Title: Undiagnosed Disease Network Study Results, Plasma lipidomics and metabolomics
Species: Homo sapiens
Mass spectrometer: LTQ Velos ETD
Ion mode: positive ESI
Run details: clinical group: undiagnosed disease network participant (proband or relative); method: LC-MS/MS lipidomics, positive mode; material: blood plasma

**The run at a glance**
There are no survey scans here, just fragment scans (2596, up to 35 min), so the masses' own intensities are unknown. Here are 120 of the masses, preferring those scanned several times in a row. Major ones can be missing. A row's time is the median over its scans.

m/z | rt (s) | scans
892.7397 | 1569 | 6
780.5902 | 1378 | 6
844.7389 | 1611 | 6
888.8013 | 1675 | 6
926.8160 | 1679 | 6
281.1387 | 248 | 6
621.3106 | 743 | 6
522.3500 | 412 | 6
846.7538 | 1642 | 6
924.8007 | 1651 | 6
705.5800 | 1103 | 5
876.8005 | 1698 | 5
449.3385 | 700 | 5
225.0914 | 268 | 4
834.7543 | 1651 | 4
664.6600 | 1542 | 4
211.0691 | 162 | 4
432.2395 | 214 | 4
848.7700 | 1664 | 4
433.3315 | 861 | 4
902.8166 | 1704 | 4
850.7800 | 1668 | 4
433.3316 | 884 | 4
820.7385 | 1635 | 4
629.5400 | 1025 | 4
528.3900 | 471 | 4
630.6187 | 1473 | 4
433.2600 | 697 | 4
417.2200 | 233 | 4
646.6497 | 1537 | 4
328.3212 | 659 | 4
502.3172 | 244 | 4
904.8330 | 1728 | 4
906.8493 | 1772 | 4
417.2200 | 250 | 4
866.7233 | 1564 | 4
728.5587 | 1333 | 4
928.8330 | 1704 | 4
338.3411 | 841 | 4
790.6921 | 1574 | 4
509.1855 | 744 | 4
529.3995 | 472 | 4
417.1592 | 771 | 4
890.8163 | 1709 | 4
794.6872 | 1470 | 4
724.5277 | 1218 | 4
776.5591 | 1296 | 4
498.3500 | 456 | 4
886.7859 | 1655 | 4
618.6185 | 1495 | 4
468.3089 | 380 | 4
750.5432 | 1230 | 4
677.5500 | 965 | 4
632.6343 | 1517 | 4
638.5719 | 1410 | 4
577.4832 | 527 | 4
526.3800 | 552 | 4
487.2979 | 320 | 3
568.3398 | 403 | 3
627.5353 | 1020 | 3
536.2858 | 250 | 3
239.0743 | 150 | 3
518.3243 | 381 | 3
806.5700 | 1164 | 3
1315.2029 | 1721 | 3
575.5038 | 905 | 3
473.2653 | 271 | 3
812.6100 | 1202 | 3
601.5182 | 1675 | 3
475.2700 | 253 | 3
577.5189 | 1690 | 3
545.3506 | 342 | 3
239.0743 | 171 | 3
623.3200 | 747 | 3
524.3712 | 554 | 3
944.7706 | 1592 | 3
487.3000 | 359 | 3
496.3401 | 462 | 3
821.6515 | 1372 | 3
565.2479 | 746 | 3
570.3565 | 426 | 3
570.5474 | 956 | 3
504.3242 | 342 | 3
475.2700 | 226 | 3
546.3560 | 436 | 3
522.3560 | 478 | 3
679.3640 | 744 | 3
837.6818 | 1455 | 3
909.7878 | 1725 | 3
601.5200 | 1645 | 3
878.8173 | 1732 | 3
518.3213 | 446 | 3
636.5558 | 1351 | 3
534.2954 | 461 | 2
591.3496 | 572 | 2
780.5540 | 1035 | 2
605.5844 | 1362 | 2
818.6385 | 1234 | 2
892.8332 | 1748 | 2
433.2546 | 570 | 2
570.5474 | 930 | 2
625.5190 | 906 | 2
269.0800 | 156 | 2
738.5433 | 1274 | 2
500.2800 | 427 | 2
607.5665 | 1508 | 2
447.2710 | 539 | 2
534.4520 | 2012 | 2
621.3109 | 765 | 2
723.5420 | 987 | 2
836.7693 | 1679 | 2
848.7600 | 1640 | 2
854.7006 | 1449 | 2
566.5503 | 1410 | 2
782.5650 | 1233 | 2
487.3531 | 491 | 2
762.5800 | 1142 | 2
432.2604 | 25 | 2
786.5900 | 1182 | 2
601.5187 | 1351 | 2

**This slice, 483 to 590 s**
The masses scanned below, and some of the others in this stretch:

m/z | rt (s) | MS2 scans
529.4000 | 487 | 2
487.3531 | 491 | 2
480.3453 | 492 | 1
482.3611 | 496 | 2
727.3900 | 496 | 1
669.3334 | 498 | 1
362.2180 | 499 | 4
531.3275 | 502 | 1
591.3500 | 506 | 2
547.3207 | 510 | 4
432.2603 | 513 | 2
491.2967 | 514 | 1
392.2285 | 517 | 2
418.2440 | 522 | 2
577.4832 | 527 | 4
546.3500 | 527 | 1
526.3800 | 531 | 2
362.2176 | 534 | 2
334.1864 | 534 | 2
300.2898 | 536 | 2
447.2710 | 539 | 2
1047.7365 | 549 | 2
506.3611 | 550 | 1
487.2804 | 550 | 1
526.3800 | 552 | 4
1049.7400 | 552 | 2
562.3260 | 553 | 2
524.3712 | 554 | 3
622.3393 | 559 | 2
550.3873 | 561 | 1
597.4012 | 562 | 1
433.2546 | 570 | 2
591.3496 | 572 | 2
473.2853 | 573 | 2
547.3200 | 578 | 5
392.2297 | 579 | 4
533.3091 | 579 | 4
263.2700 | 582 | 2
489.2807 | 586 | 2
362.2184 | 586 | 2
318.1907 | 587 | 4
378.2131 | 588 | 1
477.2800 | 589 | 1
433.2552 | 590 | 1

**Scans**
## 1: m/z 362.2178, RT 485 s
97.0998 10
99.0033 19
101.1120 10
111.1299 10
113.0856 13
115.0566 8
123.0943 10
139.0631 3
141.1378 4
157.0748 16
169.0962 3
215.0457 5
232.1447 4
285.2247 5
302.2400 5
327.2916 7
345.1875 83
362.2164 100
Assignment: Ion formula C17H32NO7+; adduct and structure open. This scan alone may not settle the call.

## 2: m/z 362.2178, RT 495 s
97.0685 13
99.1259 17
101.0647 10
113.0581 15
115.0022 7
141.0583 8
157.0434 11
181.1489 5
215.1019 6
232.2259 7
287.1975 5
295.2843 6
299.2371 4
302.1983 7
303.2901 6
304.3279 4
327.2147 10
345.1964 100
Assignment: Ion formula C17H32NO7+; adduct and structure open. This scan alone may not settle the call.

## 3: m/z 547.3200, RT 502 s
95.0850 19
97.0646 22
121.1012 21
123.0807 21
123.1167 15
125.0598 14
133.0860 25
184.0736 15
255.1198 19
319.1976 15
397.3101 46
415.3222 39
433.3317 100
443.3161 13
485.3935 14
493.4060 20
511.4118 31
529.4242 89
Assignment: By mass alone: 133.0860 C6H13O3+, 125.0598 C7H9O2+, 123.1167 C9H15+, 123.0807 C8H11O+, 121.1012 C9H13+, 95.0850 C7H11+.

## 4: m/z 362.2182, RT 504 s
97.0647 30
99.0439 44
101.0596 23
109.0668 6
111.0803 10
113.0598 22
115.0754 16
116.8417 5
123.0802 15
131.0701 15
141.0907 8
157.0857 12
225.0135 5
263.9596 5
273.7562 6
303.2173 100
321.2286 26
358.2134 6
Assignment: Likely formula C17H28O7 ([M+NH4]+, ion C17H32NO7+). This scan alone may not settle the call. Estimated probability 0.71.
Assigned peaks: 303.2173 C16H31O5+ loss of CHNO2; 157.0857 C8H13O3+; 141.0907 C8H13O2+; 131.0701 C6H11O3+; 123.0802 C8H11O+; 115.0754 C6H11O2+; 113.0598 C6H9O2+; 111.0803 C7H11O+; 101.0596 C5H9O2+; 99.0439 C5H7O2+; 97.0647 C6H9O+

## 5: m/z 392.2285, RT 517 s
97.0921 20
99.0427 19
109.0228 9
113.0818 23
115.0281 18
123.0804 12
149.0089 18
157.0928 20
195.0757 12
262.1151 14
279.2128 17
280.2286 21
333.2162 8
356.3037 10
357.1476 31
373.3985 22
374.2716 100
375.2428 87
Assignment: By mass alone: 123.0804 C8H11O+, 113.0818 C4H9N4+.

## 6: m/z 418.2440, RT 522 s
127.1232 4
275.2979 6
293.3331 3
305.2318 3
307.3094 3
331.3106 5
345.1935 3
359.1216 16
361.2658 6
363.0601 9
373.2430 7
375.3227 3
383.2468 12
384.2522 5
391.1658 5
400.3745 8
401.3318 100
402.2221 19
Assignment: Ion formula probably C20H36NO8+. This scan alone may not settle the call. Some main peaks are unassigned, so the spectrum may be mixed.

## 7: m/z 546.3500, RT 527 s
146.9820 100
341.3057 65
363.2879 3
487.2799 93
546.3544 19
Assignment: Likely the lipid LPC 18:0 (C26H54NO7P, [M+Na]+). Estimated probability 0.74.
Assigned peaks: 546.3544 C26H54NNaO7P+ (precursor); 487.2799 C23H45NaO7P+ loss of C3H9N; 341.3057 C21H41O3+; 146.9820 C2H5NaO4P+

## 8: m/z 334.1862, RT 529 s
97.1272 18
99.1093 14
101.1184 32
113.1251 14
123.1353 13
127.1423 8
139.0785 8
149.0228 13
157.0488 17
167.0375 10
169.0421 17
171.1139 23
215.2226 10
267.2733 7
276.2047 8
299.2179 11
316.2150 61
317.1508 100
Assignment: Ion formula C15H28NO7+; adduct and structure open. This scan alone may not settle the call.

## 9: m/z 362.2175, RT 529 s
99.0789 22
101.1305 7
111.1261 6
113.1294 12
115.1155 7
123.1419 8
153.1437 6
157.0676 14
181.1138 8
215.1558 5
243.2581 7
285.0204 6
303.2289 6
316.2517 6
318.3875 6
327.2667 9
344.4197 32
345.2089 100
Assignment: Ion formula C17H32NO7+; adduct and structure open. This scan alone may not settle the call.

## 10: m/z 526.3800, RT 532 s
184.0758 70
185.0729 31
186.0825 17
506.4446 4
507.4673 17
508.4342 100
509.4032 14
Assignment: Ion formula probably C26H55NO7P+. The selected precursor is its M+2 isotope peak.

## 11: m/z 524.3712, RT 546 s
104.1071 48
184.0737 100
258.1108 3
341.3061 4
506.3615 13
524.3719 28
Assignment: Fragments are those of a lysophosphatidylcholine. Mass fits LPC 18:0, C26H54NO7P, as [M+H]+. Branching and the place of the chain on the backbone are not determined.
Assigned peaks: 524.3719 C26H55NO7P+ (precursor); 506.3615 C26H53NO6P+ loss of H2O; 184.0737 C5H15NO4P+; 104.1071 C5H14NO+

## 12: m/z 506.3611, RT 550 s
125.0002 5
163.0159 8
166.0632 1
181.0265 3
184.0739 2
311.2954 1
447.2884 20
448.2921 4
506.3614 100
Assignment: [M+H]+ of LPC O-18:2, C26H52NO6P; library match, given at the level the spectrum supports.
Assigned peaks: 506.3614 C26H53NO6P+ (precursor); 447.2884 C23H44O6P+ loss of C3H9N; 184.0739 C5H15NO4P+; 181.0265 C5H10O5P+; 163.0159 C5H8O4P+; 125.0002 C2H6O4P+

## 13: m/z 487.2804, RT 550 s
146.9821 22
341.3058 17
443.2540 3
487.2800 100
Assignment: Likely formula C23H45O7P ([M+Na]+, ion C23H45NaO7P+). Estimated probability 0.90. Class: Glycerophospholipids.
Assigned peaks: 487.2800 C23H45NaO7P+ (precursor); 341.3058 C21H41O3+; 146.9821 C2H5NaO4P+
Candidates for C23H45O7P [M+Na]+, with the chance of each: 19% CCCCCCCCCCCCCCCCCC(=O)OCC(O)COP1(=O)OCCO1 (in silico); 81% something else

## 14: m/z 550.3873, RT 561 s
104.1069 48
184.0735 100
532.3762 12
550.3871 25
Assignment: [M+H]+ of LPC 20:1, C28H56NO7P (rule-based lipid annotation).
Assigned peaks: 550.3871 C28H57NO7P+ (precursor); 532.3762 C28H55NO6P+ loss of H2O; 184.0735 C5H15NO4P+; 104.1069 C5H14NO+

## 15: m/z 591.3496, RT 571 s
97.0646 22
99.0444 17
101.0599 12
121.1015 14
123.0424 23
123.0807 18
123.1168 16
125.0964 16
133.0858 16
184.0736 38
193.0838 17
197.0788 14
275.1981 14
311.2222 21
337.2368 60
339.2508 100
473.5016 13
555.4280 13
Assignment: Tentative formulas, best first: C31H52NaO9+ 0.17. By mass alone: 125.0964 C8H13O+, 123.1168 C9H15+, 123.0807 C8H11O+, 121.1015 C9H13+, 101.0599 C5H9O2+, 99.0444 C5H7O2+.

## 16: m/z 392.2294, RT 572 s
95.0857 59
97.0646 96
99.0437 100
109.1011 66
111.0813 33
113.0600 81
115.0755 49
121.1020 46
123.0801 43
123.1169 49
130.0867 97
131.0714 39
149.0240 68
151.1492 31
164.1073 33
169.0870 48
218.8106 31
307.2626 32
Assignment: Tentative formulas, best first: C18H34NO8+ 0.10. By mass alone: 164.1073 C10H14NO+, 130.0867 C6H12NO2+, 123.1169 C9H15+, 121.1020 C9H13+, 115.0755 C6H11O2+, 113.0600 C6H9O2+, 111.0813 C7H11O+, 109.1011 C8H13+, 95.0857 C7H11+.

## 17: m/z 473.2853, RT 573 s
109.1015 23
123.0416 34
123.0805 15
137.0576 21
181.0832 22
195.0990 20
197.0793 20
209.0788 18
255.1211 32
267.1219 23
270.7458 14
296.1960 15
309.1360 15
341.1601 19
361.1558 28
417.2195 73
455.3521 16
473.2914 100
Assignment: By mass alone: 123.0805 C8H11O+, 109.1015 C8H13+.

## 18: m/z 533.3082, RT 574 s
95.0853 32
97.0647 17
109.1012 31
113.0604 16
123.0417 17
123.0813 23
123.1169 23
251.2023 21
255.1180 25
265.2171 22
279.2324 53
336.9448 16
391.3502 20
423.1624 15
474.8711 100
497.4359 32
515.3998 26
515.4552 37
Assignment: Ion formula probably C30H45O8+. This scan alone may not settle the call.

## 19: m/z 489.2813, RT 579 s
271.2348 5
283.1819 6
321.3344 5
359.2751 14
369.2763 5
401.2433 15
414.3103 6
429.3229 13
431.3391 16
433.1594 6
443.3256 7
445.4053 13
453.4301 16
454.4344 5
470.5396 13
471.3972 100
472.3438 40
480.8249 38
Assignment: Ion formula probably C26H42NaO7+. This scan alone may not settle the call.

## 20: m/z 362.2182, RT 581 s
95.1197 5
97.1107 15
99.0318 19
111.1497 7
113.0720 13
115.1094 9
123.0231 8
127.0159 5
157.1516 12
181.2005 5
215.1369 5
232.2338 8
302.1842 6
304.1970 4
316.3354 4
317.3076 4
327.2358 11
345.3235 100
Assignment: Ion formula C17H32NO7+; adduct and structure open. This scan alone may not settle the call.

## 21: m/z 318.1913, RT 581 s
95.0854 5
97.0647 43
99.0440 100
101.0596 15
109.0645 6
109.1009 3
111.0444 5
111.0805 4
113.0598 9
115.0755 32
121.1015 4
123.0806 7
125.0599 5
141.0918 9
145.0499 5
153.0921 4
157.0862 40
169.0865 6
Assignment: Likely formula C15H24O6 ([M+NH4]+, ion C15H28NO6+). Estimated probability 0.88.
Assigned peaks: 169.0865 C9H13O3+; 157.0862 C8H13O3+; 145.0499 C6H9O4+; 141.0918 C8H13O2+; 125.0599 C7H9O2+; 123.0806 C8H11O+; 115.0755 C6H11O2+; 113.0598 C6H9O2+; 111.0805 C7H11O+; 111.0444 C6H7O2+; 109.0645 C7H9O+; 101.0596 C5H9O2+; 99.0440 C5H7O2+; 97.0647 C6H9O+; 95.0854 C7H11+
Candidates for C15H24O6 [M+NH4]+, with the chance of each: 11% CC=COC1C(C2COC(C)(C)O2)OC2OC(C)(C)OC21; 89% something else

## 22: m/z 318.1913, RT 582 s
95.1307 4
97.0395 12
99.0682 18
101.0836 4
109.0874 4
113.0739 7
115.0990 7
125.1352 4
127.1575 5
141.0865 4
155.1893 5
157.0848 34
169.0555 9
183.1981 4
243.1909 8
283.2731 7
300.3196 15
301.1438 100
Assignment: Ion formula C15H28NO6+; adduct and structure open. This scan alone may not settle the call. Some main peaks are unassigned, so the spectrum may be mixed.

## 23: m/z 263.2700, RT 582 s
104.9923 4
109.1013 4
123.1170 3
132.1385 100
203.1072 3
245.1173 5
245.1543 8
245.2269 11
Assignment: Ion formula probably C14H35N2O2+. Estimated probability 0.74.
Assigned peaks: 132.1385 C7H18NO+

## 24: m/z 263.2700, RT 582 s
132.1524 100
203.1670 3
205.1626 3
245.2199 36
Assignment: Ion formula probably C14H35N2O2+. This scan alone may not settle the call. Some main peaks are unassigned, so the spectrum may be mixed.

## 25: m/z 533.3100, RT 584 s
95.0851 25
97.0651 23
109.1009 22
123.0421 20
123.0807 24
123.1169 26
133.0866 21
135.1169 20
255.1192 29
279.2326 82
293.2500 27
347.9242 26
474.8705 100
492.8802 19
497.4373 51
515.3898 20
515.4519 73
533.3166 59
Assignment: Ion formula probably C30H45O8+. This scan alone may not settle the call.

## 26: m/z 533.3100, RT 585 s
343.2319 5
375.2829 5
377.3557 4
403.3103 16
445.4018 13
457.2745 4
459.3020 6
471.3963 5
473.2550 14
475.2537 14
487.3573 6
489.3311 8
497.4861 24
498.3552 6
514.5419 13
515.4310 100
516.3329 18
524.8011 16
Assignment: Ion formula probably C30H45O8+. This scan alone may not settle the call.

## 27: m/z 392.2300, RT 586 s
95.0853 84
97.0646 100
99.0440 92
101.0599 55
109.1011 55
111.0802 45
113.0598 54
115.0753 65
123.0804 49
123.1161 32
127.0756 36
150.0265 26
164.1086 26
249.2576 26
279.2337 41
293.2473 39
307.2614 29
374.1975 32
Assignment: By mass alone: 127.0756 C7H11O2+, 123.1161 C9H15+, 113.0598 C6H9O2+, 109.1011 C8H13+, 101.0599 C5H9O2+, 99.0440 C5H7O2+, 95.0853 C7H11+.

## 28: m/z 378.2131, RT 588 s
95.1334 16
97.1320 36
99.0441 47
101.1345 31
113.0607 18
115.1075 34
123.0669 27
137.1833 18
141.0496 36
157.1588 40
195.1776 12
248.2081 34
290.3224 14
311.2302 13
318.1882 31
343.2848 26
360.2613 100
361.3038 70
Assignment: Ion formula probably C17H32NO8+. This scan alone may not settle the call.

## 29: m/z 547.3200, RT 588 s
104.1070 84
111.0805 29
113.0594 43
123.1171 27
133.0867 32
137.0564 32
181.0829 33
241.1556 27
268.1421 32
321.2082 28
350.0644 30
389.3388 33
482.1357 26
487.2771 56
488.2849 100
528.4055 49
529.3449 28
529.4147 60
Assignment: By mass alone: 133.0867 C6H13O3+, 123.1171 C9H15+, 111.0805 C7H11O+, 104.1070 C5H14NO+.

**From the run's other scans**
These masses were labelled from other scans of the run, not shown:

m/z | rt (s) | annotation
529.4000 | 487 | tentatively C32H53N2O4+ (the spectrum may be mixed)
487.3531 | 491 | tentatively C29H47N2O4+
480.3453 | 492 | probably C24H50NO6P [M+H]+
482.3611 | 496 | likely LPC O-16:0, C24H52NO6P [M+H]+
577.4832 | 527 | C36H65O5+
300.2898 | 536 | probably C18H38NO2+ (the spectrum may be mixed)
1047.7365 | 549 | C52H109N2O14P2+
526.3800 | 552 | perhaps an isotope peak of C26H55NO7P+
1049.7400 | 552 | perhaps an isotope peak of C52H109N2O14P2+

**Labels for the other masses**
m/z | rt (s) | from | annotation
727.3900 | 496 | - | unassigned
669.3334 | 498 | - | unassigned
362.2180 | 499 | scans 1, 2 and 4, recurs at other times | probably C17H28O7 [M+NH4]+ (perhaps background, or a peak's tail)
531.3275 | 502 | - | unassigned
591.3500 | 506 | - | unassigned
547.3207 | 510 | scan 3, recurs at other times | unassigned (perhaps background, or a peak's tail)
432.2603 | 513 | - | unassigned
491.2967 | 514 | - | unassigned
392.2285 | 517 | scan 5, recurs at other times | unassigned (perhaps background, or a peak's tail)
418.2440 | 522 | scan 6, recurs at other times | tentatively C20H36NO8+ (the spectrum may be mixed) (perhaps background, or a peak's tail)
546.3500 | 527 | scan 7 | likely LPC 18:0, C26H54NO7P [M+Na]+
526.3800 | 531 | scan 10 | perhaps an isotope peak of C26H55NO7P+
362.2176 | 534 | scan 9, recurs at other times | probably C17H32NO7+ (perhaps background, or a peak's tail)
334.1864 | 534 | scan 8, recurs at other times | probably C15H28NO7+ (perhaps background, or a peak's tail)
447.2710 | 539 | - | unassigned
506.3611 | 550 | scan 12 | putatively LPC O-18:2, C26H52NO6P [M+H]+
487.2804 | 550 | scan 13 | probably C23H45O7P [M+Na]+
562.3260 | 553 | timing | probably [M+K]+ of the molecule that gives 524.3712 (LPC 18:0)
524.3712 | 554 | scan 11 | LPC 18:0, C26H54NO7P [M+H]+
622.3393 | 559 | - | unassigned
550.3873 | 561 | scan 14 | LPC 20:1, C28H56NO7P [M+H]+
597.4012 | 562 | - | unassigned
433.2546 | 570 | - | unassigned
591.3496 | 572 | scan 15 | unassigned
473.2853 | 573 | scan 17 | unassigned
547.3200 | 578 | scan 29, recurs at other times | unassigned (perhaps background, or a peak's tail)
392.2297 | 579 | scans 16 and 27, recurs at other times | unassigned (perhaps background, or a peak's tail)
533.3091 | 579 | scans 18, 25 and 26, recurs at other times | tentatively C30H45O8+ (perhaps background, or a peak's tail)
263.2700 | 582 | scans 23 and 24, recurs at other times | tentatively C14H35N2O2+ (perhaps background, or a peak's tail)
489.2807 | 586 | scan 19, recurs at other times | tentatively C26H42NaO7+ (perhaps background, or a peak's tail)
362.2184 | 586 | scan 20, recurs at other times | probably C17H32NO7+ (perhaps background, or a peak's tail)
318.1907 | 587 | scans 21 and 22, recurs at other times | probably C15H24O6 [M+NH4]+ (perhaps background, or a peak's tail)
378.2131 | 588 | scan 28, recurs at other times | tentatively C17H32NO8+ (perhaps background, or a peak's tail)
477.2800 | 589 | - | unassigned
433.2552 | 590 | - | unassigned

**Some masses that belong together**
- At 554 s, 2 masses probably come from one molecule, LPC 18:0 (C26H54NO7P): 524.3712 [M+H]+ and 562.3260 [M+K]+.